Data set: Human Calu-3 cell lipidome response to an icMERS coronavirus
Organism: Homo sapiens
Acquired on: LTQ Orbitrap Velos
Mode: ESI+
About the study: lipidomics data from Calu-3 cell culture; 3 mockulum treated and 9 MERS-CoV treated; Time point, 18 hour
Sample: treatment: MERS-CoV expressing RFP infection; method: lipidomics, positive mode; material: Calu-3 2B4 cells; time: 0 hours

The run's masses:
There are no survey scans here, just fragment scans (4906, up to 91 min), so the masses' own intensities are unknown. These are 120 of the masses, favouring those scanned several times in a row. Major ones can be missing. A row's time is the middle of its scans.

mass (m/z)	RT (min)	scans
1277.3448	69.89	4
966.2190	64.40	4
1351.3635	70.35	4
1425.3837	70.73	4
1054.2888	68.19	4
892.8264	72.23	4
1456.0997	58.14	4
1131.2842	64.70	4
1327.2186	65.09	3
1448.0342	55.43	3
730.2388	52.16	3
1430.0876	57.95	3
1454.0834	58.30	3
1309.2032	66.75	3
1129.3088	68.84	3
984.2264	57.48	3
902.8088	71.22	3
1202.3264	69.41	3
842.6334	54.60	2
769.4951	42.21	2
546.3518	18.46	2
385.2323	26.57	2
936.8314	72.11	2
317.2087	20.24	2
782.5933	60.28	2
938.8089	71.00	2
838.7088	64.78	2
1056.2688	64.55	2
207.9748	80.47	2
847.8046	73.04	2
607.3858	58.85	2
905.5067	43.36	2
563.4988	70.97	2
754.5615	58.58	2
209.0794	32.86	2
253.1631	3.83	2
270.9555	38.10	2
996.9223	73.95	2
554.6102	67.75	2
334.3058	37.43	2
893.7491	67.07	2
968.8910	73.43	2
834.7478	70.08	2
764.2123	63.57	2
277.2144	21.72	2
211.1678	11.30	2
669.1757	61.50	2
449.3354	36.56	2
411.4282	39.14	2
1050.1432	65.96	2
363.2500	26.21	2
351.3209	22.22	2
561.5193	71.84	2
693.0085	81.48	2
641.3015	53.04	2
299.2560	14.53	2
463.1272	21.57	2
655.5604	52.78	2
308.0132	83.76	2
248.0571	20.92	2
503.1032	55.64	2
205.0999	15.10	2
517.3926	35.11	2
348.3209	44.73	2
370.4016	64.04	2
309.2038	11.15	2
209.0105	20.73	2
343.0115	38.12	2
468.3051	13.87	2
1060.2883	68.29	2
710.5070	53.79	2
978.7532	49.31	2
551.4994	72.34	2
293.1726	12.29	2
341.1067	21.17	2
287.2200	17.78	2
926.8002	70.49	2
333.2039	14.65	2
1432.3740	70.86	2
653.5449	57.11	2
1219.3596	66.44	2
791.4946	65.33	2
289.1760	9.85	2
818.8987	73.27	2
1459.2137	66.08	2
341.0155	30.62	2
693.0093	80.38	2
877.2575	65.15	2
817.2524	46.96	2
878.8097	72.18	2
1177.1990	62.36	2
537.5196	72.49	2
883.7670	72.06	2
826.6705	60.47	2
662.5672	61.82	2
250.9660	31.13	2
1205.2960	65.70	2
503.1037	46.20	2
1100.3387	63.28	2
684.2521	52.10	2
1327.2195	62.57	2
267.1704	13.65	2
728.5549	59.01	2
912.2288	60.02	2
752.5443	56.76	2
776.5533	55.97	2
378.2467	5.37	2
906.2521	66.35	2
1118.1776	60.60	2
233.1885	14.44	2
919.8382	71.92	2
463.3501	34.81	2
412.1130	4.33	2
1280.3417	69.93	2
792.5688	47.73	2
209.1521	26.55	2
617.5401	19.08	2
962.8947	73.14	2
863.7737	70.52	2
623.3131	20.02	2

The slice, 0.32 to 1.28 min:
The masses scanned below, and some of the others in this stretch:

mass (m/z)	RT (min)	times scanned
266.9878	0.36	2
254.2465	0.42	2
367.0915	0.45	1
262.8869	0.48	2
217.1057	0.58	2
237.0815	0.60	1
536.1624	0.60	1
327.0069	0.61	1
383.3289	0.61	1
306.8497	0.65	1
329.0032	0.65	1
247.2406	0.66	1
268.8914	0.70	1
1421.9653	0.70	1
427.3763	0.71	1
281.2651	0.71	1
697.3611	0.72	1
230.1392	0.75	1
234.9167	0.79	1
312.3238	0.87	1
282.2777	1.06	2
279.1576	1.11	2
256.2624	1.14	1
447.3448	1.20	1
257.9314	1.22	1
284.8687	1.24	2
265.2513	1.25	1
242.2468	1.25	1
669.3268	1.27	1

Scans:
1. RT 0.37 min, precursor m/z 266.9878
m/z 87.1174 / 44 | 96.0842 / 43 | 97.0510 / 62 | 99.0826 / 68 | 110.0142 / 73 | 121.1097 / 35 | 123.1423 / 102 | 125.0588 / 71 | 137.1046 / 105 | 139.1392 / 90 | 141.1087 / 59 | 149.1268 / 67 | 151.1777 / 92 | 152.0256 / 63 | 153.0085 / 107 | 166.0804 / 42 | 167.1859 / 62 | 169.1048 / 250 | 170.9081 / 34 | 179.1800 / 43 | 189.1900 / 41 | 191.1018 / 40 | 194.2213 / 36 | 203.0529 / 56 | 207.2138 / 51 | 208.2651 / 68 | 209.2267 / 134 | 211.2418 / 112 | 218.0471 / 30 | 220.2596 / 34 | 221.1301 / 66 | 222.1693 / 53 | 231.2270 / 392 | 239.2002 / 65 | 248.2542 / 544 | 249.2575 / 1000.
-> Reads as inorganic or metal-containing ion. This scan alone may not settle the call. Estimated probability 0.78.

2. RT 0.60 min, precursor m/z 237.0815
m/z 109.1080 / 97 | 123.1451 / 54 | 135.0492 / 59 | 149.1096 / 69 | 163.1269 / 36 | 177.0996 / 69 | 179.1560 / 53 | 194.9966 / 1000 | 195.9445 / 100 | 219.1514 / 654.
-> Reads as inorganic or metal-containing ion. This scan alone may not settle the call. Estimated probability 0.91.

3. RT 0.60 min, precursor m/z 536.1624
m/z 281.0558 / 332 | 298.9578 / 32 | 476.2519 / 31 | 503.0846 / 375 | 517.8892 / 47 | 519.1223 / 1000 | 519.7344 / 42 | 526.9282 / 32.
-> Reads as siloxane background ion. This scan alone may not settle the call. Estimated probability 0.93.

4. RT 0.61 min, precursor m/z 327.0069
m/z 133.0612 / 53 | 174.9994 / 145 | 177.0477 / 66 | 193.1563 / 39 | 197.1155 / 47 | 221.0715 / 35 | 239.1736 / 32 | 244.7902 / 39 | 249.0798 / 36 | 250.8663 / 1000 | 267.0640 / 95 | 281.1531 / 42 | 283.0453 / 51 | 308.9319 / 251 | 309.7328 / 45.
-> Best ion formula, uncertain: C9H19Cl3O4P+. This scan alone may not settle the call. Much of the strong signal is not assigned to this ion.

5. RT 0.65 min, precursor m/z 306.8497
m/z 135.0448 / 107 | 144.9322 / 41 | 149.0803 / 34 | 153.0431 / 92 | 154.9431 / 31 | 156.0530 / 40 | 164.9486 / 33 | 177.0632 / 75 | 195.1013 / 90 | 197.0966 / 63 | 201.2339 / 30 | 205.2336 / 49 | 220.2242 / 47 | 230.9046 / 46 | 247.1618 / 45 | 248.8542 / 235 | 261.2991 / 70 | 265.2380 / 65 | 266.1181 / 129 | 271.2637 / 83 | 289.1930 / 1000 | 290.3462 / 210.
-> Reads as inorganic or metal-containing ion. This scan alone may not settle the call. Estimated probability 0.77.

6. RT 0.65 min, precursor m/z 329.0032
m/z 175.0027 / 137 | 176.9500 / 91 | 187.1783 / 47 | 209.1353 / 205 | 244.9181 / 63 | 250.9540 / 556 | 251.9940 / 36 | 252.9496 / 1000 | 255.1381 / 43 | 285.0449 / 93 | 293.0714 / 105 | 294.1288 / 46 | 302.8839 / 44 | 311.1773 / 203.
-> Reads as inorganic or metal-containing ion. This scan alone may not settle the call. Estimated probability 0.78.

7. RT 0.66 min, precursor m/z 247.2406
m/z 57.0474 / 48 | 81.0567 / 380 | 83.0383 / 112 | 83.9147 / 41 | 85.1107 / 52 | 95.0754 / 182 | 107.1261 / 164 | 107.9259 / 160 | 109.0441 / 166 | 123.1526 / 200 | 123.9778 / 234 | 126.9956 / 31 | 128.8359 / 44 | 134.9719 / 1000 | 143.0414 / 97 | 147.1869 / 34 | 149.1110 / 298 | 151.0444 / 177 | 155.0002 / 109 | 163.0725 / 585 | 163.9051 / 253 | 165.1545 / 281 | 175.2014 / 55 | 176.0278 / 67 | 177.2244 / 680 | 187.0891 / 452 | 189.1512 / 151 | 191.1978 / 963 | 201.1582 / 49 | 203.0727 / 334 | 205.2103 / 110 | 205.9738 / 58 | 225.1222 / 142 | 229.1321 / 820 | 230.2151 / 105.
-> Best ion formula, uncertain: C18H31+. This scan alone may not settle the call. Much of the strong signal is not assigned to this ion.

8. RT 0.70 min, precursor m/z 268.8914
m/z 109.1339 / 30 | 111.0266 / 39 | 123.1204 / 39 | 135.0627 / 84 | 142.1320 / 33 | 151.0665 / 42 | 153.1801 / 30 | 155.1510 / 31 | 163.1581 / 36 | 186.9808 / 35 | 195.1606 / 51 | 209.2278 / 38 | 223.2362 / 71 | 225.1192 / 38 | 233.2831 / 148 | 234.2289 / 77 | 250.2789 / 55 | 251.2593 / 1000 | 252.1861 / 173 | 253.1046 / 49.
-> Reads as inorganic or metal-containing ion. This scan alone may not settle the call. Estimated probability 0.78.

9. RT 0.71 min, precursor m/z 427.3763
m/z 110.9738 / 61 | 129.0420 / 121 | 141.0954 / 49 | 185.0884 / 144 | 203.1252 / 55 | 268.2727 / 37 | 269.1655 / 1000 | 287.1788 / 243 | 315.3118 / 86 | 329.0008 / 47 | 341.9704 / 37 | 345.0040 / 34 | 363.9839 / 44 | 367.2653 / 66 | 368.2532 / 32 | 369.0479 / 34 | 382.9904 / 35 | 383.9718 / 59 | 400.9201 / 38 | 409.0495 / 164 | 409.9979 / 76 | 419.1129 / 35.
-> Best ion formula, uncertain: C26H51O4+. This scan alone may not settle the call. Much of the strong signal is not assigned to this ion.

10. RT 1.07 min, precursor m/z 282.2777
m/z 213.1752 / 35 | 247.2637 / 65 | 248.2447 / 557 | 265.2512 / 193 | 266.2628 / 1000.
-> Neutral losses: NH3 to 265.2512. Best ion formula, uncertain: C18H36NO+. This scan alone may not settle the call.

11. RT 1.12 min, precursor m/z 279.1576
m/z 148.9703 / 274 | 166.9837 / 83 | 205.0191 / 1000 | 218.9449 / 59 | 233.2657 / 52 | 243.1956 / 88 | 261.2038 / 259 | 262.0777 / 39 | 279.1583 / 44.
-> Best ion formula, uncertain: C16H23O4+. This scan alone may not settle the call. Much of the strong signal is not assigned to this ion.

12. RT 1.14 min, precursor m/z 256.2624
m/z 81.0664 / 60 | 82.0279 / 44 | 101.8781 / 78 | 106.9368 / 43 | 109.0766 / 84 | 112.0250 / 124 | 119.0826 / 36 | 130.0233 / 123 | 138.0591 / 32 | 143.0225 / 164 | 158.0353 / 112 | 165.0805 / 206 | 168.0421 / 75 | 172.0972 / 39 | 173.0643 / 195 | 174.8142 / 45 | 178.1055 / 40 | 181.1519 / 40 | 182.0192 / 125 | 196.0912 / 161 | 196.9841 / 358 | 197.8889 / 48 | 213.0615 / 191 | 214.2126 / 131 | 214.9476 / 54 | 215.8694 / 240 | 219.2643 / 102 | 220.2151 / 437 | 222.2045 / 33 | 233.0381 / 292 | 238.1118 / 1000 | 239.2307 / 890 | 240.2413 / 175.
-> Best ion formula, uncertain: C16H34NO+. This scan alone may not settle the call. Much of the strong signal is not assigned to this ion.

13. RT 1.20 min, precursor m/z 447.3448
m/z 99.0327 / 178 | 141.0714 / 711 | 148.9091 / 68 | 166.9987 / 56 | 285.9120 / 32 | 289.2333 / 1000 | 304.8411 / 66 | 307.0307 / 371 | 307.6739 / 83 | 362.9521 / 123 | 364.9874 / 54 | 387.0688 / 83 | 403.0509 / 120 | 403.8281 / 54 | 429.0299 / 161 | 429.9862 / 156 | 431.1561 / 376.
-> Best ion formula, uncertain: C28H47O4+. This scan alone may not settle the call. Much of the strong signal is not assigned to this ion.

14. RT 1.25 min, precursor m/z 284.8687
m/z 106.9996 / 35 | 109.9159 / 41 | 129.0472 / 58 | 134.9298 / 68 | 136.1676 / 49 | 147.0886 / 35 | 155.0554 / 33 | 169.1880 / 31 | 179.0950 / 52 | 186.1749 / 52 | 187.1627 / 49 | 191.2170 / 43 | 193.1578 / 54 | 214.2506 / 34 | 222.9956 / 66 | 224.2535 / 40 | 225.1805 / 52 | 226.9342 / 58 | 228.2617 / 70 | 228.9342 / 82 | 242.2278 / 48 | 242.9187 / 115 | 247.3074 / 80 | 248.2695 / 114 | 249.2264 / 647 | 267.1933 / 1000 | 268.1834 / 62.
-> Reads as inorganic or metal-containing ion. This scan alone may not settle the call. Estimated probability 0.78.

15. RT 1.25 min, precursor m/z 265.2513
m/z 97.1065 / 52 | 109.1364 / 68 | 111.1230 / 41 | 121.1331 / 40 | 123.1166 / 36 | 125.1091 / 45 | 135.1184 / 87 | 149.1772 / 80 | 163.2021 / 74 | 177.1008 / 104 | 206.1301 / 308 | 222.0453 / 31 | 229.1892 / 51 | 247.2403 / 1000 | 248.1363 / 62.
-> Best ion formula, uncertain: C18H33O+. Estimated probability 0.84.

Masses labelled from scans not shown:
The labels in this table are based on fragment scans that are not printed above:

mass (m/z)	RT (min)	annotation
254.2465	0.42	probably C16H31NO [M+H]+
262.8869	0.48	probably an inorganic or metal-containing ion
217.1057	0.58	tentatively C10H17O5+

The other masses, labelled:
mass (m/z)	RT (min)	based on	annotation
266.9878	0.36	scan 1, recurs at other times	probably an inorganic or metal-containing ion (perhaps background, or a peak's tail)
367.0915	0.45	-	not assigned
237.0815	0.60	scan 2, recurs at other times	probably an inorganic or metal-containing ion (perhaps background, or a peak's tail)
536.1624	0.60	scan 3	probably a siloxane background ion
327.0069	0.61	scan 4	tentatively C9H19Cl3O4P+ (the spectrum may be mixed)
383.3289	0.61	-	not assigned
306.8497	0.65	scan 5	probably an inorganic or metal-containing ion
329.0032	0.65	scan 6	probably an inorganic or metal-containing ion
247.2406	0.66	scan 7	tentatively C18H31+ (the spectrum may be mixed)
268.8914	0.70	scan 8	probably an inorganic or metal-containing ion
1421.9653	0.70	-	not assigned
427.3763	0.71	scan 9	tentatively C26H51O4+ (the spectrum may be mixed)
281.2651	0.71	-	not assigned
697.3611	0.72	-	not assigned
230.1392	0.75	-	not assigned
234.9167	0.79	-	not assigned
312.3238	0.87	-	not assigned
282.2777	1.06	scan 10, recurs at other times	tentatively C18H36NO+ (perhaps background, or a peak's tail)
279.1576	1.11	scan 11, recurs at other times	tentatively C16H23O4+ (the spectrum may be mixed) (perhaps background, or a peak's tail)
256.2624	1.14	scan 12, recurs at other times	tentatively C16H34NO+ (the spectrum may be mixed) (perhaps background, or a peak's tail)
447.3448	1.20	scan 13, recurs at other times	tentatively C28H47O4+ (the spectrum may be mixed) (perhaps background, or a peak's tail)
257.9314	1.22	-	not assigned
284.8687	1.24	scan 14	probably an inorganic or metal-containing ion
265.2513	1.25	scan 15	tentatively C18H33O+
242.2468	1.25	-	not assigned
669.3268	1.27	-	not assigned